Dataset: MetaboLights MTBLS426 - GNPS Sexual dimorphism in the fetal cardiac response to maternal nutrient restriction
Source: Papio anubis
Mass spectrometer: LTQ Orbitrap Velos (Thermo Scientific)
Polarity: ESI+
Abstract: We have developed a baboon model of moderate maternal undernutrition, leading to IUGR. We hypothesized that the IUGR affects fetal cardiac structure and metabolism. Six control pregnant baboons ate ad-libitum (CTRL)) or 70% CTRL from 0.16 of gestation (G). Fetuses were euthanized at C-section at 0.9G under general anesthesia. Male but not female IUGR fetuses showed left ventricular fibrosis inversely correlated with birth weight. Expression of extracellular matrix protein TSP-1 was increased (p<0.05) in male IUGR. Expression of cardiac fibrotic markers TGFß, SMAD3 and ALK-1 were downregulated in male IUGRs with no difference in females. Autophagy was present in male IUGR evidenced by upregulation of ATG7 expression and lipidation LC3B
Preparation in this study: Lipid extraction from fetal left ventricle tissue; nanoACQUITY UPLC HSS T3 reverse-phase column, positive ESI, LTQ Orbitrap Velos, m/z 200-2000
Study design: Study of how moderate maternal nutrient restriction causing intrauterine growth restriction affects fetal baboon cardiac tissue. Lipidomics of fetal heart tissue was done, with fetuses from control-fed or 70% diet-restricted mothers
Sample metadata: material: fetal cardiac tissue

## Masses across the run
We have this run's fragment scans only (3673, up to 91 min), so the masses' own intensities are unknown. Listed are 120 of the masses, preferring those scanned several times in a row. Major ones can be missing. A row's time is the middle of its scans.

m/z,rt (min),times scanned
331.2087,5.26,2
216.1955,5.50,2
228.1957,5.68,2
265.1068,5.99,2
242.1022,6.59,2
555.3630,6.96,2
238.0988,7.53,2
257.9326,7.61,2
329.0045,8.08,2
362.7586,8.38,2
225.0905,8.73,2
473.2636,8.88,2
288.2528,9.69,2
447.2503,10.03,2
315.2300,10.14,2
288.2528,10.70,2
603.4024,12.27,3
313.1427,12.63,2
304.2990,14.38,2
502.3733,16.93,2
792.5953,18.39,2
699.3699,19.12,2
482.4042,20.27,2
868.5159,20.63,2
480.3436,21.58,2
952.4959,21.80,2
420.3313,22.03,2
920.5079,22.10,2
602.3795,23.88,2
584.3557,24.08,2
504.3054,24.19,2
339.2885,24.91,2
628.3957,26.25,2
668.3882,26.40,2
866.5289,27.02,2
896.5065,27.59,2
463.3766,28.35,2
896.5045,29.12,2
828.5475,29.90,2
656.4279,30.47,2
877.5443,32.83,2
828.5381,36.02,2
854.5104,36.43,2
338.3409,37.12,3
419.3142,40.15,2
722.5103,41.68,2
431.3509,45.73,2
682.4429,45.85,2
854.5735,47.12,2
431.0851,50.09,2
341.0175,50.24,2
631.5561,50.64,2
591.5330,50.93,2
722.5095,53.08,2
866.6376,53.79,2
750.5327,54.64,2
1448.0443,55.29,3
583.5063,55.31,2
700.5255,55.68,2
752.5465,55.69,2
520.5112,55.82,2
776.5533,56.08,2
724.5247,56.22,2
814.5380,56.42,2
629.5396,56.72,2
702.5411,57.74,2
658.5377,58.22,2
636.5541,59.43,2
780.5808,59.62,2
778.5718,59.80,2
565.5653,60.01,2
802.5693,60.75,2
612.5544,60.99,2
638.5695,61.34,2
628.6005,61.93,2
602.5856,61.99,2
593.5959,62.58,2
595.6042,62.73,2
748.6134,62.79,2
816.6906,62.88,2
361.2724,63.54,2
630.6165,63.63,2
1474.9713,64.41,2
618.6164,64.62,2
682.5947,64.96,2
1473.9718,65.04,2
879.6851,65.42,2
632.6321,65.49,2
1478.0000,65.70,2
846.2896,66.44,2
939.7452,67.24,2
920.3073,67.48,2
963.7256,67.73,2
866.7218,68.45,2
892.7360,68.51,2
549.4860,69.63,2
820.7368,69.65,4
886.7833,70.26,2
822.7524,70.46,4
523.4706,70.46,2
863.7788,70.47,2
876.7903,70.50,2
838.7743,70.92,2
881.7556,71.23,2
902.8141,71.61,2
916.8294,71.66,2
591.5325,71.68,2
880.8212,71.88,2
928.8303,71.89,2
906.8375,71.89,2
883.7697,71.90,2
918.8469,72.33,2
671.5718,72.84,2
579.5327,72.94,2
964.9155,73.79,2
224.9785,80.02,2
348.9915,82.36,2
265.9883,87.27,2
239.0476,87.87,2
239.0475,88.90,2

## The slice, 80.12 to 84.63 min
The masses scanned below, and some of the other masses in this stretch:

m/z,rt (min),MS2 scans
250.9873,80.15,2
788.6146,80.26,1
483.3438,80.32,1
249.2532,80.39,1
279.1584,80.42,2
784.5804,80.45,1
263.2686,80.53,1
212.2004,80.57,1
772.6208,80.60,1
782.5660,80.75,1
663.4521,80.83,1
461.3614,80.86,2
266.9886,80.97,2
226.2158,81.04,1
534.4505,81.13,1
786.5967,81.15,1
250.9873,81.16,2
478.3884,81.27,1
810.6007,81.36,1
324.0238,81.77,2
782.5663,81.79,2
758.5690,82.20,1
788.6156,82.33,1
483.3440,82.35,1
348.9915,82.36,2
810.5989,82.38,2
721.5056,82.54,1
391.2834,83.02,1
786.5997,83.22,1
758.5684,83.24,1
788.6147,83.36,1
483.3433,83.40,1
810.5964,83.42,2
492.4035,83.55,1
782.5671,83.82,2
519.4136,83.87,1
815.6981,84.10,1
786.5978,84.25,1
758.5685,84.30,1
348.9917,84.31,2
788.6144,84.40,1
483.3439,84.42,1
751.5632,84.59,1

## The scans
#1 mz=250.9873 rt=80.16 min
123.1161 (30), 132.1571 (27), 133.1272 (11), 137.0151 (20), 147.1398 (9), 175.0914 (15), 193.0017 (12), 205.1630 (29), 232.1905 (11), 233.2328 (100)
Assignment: Reads as inorganic or metal-containing ion. This scan alone may not settle the call. Confidence 0.78.

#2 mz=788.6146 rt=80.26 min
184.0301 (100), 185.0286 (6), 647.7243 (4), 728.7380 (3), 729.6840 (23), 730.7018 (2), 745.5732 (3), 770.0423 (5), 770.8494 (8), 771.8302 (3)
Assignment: Likely the lipid PC 36:1 (C44H86NO8P, [M+H]+). Confidence 0.71.

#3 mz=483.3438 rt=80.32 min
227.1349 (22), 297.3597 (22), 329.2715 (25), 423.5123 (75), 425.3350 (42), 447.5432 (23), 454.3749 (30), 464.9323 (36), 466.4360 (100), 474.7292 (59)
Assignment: Ion formula probably C29H48NaO4+. Another ion of the same compound would help confirm this. Some main peaks are unassigned, so the spectrum may be mixed.

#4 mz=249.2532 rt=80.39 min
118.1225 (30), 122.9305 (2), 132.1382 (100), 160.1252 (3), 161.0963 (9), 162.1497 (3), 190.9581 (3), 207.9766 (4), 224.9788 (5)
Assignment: Fragments with one fitting formula: 132.1382 C7H18NO+, 118.1225 C6H16NO+. Formula: undetermined. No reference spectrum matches.

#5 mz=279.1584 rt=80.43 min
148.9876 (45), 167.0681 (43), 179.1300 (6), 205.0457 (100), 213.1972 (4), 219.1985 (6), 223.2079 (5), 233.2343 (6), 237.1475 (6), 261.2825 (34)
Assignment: Ion formula C16H23O4+; adduct and structure open. This scan alone may not settle the call. Some main peaks are unassigned, so the spectrum may be mixed.

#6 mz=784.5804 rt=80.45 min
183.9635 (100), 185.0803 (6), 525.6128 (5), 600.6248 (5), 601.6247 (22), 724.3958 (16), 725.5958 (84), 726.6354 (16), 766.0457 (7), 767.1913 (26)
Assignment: Ion formula probably C44H83NO8P+. This scan alone may not settle the call.

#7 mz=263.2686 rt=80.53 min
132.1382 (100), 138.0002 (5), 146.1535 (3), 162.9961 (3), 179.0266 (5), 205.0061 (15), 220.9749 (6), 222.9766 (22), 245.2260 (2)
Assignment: Ion formula probably C14H35N2O2+. Confidence 0.81.
Assigned peaks:
- 132.1382 C7H18NO+

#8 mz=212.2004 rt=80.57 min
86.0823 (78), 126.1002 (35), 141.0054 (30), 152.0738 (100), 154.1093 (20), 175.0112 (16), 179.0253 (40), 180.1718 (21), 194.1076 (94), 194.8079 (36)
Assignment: Ion formula probably C13H26NO+. Some main peaks are unassigned, so the spectrum may be mixed.

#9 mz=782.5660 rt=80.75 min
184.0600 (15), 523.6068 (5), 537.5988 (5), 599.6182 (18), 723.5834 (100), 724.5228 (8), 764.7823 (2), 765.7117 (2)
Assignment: Ion formula probably C44H81NO8P+. This scan alone may not settle the call.

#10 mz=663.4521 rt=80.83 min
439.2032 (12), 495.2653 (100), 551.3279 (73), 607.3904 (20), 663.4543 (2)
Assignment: Likely Tris(2,4-di-tert-butylphenyl)phosphate, CC(C)(C)c1ccc(OP(=O)(Oc2ccc(C(C)(C)C)cc2C(C)(C)C)Oc2ccc(C(C)(C)C)cc2C(C)(C)C)c(C(C)(C)C)c1 (C42H63O4P, [M+H]+). Confidence 0.80. Class: Organic phosphoric acids and derivatives.
Assigned peaks:
- 663.4543 C42H64O4P+ precursor
- 607.3904 C38H56O4P+
- 551.3279 C34H48O4P+
- 495.2653 C30H40O4P+
- 439.2032 C26H32O4P+
Structure candidates for C42H63O4P [M+H]+, most likely first:
- Tris(2,4-di-tert-butylphenyl)phosphate, CC(C)(C)c1ccc(OP(=O)(Oc2ccc(C(C)(C)C)cc2C(C)(C)C)Oc2ccc(C(C)(C)C)cc2C(C)(C)C)c(C(C)(C)C)c1 80%
- tris(3,5-ditert-butylphenyl) phosphate, CC(C)(C)c1cc(OP(=O)(Oc2cc(C(C)(C)C)cc(C(C)(C)C)c2)Oc2cc(C(C)(C)C)cc(C(C)(C)C)c2)cc(C(C)(C)C)c1 4%
- other 16%

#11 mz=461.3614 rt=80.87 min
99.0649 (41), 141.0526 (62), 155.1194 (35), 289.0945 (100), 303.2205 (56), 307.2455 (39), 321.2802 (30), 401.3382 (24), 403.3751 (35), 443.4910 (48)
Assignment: Ion formula probably C29H49O4+. This scan alone may not settle the call. Some main peaks are unassigned, so the spectrum may be mixed.

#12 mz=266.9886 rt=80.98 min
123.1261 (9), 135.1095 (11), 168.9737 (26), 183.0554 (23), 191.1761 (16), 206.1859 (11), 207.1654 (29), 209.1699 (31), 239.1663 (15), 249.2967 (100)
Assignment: Reads as inorganic or metal-containing ion. This scan alone may not settle the call. Confidence 0.78.

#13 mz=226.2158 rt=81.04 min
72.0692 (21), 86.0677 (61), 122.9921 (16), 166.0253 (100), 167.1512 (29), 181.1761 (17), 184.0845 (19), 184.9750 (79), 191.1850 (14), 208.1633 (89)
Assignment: Ion formula probably C14H28NO+. Another ion of the same compound would help confirm this. Some main peaks are unassigned, so the spectrum may be mixed.

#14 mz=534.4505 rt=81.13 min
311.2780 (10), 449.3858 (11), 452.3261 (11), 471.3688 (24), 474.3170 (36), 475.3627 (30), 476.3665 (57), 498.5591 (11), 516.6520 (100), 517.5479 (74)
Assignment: Ion formula probably C33H60NO4+. Some main peaks are unassigned, so the spectrum may be mixed.

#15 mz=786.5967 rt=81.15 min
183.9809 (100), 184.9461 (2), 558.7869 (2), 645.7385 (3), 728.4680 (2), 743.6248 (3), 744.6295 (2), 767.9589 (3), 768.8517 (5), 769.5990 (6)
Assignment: Ion formula probably C44H85NO8P+.

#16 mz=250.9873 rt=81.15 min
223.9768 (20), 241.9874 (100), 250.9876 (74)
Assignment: Reads as inorganic or metal-containing ion. Confidence 0.80.

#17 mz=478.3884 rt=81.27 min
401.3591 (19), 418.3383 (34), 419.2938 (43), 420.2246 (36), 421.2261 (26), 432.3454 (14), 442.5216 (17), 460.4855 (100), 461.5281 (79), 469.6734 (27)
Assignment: Ion formula probably C29H52NO4+. Some main peaks are unassigned, so the spectrum may be mixed.

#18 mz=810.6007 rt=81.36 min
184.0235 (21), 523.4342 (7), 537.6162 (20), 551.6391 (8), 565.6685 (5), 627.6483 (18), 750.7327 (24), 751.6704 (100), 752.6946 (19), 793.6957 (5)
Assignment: Ion formula probably C46H85NO8P+. This scan alone may not settle the call. Some main peaks are unassigned, so the spectrum may be mixed.

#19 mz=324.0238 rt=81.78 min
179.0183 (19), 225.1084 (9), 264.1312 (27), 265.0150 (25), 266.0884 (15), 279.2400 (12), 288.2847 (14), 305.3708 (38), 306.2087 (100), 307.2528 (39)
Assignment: Formula: undetermined. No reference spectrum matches.

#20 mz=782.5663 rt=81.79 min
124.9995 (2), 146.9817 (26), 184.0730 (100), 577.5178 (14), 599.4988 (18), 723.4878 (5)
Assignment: Ion formula C42H82NNaO8P+; adduct and structure open. Confidence 0.97.
Assigned peaks:
- 599.4988 C37H68NaO4+
- 146.9817 C2H5NaO4P+

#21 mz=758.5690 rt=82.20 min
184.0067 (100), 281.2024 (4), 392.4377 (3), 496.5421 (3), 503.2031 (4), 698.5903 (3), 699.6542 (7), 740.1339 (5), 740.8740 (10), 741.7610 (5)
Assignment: Formula candidates: C42H81NO8P+, score 0.32. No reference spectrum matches.

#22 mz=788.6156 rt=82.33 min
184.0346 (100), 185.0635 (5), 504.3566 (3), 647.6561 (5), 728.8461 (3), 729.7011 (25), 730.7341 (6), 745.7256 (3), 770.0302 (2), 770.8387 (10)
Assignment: Ion formula probably C44H87NO8P+. This scan alone may not settle the call.

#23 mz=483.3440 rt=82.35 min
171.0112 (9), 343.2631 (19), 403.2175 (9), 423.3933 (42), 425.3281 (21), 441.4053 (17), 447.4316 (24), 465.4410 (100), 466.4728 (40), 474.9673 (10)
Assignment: Ion formula probably C29H48NaO4+. Another ion of the same compound would help confirm this. Some main peaks are unassigned, so the spectrum may be mixed.

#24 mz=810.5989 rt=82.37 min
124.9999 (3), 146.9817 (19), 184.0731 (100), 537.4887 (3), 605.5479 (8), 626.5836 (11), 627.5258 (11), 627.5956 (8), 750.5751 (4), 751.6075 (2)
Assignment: C46H85NO8P+; most likely C46H84NO8P as [M+H]+. No structure assigned. Confidence 0.98. Class: Glycerophospholipids.
Assigned peaks:
- 605.5479 C39H73O4+
- 184.0731 C5H15NO4P+

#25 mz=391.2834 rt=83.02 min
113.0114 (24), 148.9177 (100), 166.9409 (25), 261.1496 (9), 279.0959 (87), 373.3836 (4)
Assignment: Ion formula probably C24H39O4+. Some main peaks are unassigned, so the spectrum may be mixed.

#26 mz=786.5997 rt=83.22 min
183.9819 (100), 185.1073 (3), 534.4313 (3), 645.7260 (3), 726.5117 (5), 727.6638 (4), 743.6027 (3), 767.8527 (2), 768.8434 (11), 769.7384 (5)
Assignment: Ion formula probably C44H85NO8P+. This scan alone may not settle the call. Some main peaks are unassigned, so the spectrum may be mixed.

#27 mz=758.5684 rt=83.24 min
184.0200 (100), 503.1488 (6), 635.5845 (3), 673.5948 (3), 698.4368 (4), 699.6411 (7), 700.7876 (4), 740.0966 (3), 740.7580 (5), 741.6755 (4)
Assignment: Ion formula probably C42H81NO8P+.

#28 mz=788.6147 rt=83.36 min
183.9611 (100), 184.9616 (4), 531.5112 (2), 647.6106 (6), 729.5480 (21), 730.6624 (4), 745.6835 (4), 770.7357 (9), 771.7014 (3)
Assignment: Ion formula probably C44H87NO8P+. Some main peaks are unassigned, so the spectrum may be mixed.

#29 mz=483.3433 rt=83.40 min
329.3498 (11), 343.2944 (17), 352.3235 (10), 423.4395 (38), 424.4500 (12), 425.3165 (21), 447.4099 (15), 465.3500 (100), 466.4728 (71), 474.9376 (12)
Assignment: Ion formula probably C29H48NaO4+. Another ion of the same compound would help confirm this. Some main peaks are unassigned, so the spectrum may be mixed.

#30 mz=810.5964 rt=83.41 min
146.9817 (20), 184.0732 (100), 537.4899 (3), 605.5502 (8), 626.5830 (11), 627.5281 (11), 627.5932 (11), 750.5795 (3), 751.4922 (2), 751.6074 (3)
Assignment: C46H85NO8P+; most likely C46H84NO8P as [M+H]+. No structure assigned. Confidence 0.98.
Assigned peaks:
- 627.5932 C39H79O5+
- 605.5502 C39H73O4+
- 184.0732 C5H15NO4P+

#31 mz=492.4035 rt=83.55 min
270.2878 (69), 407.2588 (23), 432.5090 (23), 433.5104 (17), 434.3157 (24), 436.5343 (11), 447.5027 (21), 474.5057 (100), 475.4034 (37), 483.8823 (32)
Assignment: Ion formula probably C30H54NO4+. Some main peaks are unassigned, so the spectrum may be mixed.

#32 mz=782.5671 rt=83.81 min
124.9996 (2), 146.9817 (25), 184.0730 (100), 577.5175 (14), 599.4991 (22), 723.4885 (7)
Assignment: Ion formula C42H82NNaO8P+; adduct and structure open. Confidence 0.97. Class: Glycerophospholipids.
Assigned peaks:
- 599.4991 C37H68NaO4+
- 146.9817 C2H5NaO4P+

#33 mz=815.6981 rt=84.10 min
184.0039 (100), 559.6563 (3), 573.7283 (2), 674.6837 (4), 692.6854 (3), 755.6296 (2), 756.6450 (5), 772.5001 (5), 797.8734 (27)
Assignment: Ion formula probably C47H96N2O6P+. Another ion of the same compound would help confirm this.

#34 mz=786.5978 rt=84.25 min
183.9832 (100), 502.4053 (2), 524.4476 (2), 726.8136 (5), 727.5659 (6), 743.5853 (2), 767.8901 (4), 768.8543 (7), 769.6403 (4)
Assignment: Ion formula probably C44H85NO8P+. Some main peaks are unassigned, so the spectrum may be mixed.

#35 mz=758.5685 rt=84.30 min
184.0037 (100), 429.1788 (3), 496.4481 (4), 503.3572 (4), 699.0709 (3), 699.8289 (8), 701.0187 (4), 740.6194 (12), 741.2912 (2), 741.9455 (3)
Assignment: Likely the lipid PC 34:2 (C42H80NO8P, [M+H]+). Confidence 0.88.

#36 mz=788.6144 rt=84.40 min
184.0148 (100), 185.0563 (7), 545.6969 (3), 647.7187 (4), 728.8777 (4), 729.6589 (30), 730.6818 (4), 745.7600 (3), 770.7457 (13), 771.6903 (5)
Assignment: Likely the lipid PC 36:1 (C44H86NO8P, [M+H]+). Confidence 0.71.
Assigned peaks:
- 185.0563 C5H14O5P+
- 184.0148 C7H7NO3P+

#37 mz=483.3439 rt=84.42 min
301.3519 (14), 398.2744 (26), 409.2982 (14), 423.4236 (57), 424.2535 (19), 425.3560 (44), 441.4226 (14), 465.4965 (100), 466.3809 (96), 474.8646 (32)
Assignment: Ion formula probably C29H48NaO4+. Another ion of the same compound would help confirm this. Some main peaks are unassigned, so the spectrum may be mixed.

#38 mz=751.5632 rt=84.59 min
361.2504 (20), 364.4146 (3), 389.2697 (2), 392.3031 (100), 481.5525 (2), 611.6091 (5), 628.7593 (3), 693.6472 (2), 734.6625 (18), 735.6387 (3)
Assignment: Formula candidates: C44H80O7P+, score 0.15. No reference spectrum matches.

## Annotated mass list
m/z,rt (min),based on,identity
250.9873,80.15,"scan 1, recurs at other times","probably an inorganic or metal-containing ion (perhaps background, or a peak's tail)"
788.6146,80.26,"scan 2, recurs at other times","likely PC 36:1, C44H86NO8P [M+H]+ (perhaps background, or a peak's tail)"
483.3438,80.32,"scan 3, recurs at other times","tentatively C29H48NaO4+ (the spectrum may be mixed) (perhaps background, or a peak's tail)"
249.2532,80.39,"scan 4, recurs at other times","unknown (perhaps background, or a peak's tail)"
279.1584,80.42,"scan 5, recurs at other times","probably C16H23O4+ (the spectrum may be mixed) (perhaps background, or a peak's tail)"
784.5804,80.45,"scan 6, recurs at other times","tentatively C44H83NO8P+ (perhaps background, or a peak's tail)"
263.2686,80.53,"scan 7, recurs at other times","tentatively C14H35N2O2+ (perhaps background, or a peak's tail)"
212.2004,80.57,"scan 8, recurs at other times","tentatively C13H26NO+ (the spectrum may be mixed) (perhaps background, or a peak's tail)"
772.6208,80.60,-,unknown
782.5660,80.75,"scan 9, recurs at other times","tentatively C44H81NO8P+ (perhaps background, or a peak's tail)"
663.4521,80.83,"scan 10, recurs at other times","likely Tris(2,4-di-tert-butylphenyl)phosphate, C42H63O4P [M+H]+, usually a lab contaminant (perhaps background, or a peak's tail)"
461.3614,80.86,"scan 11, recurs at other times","tentatively C29H49O4+ (the spectrum may be mixed) (perhaps background, or a peak's tail)"
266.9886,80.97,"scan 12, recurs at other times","probably an inorganic or metal-containing ion (perhaps background, or a peak's tail)"
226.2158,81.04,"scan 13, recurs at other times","tentatively C14H28NO+ (the spectrum may be mixed) (perhaps background, or a peak's tail)"
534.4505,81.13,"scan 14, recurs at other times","tentatively C33H60NO4+ (the spectrum may be mixed) (perhaps background, or a peak's tail)"
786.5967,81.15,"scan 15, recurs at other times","tentatively C44H85NO8P+ (perhaps background, or a peak's tail)"
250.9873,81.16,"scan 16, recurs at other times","probably an inorganic or metal-containing ion (perhaps background, or a peak's tail)"
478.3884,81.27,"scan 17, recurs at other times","tentatively C29H52NO4+ (the spectrum may be mixed) (perhaps background, or a peak's tail)"
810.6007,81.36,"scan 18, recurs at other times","tentatively C46H85NO8P+ (the spectrum may be mixed) (perhaps background, or a peak's tail)"
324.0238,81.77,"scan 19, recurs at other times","unknown (perhaps background, or a peak's tail)"
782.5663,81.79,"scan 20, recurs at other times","C42H82NNaO8P+ (perhaps background, or a peak's tail)"
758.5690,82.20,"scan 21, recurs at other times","unknown (perhaps background, or a peak's tail)"
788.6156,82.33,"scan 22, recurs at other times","tentatively C44H87NO8P+ (perhaps background, or a peak's tail)"
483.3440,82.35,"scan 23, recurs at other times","tentatively C29H48NaO4+ (the spectrum may be mixed) (perhaps background, or a peak's tail)"
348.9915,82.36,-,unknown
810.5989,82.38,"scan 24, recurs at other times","probably C46H84NO8P [M+H]+ (perhaps background, or a peak's tail)"
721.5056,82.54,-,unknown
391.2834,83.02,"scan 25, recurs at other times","tentatively C24H39O4+ (the spectrum may be mixed) (perhaps background, or a peak's tail)"
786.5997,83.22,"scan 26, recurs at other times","tentatively C44H85NO8P+ (the spectrum may be mixed) (perhaps background, or a peak's tail)"
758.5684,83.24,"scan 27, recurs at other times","tentatively C42H81NO8P+ (perhaps background, or a peak's tail)"
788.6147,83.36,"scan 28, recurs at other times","tentatively C44H87NO8P+ (the spectrum may be mixed) (perhaps background, or a peak's tail)"
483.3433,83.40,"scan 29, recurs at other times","tentatively C29H48NaO4+ (the spectrum may be mixed) (perhaps background, or a peak's tail)"
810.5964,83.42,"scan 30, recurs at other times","probably C46H84NO8P [M+H]+ (perhaps background, or a peak's tail)"
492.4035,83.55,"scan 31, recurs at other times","tentatively C30H54NO4+ (the spectrum may be mixed) (perhaps background, or a peak's tail)"
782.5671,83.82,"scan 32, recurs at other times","C42H82NNaO8P+ (perhaps background, or a peak's tail)"
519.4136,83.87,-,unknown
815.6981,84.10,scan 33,tentatively C47H96N2O6P+
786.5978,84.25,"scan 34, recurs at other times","tentatively C44H85NO8P+ (the spectrum may be mixed) (perhaps background, or a peak's tail)"
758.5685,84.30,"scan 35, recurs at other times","likely PC 34:2, C42H80NO8P [M+H]+ (perhaps background, or a peak's tail)"
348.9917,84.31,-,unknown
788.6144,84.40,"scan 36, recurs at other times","likely PC 36:1, C44H86NO8P [M+H]+ (perhaps background, or a peak's tail)"
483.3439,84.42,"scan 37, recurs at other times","tentatively C29H48NaO4+ (the spectrum may be mixed) (perhaps background, or a peak's tail)"
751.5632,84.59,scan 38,unknown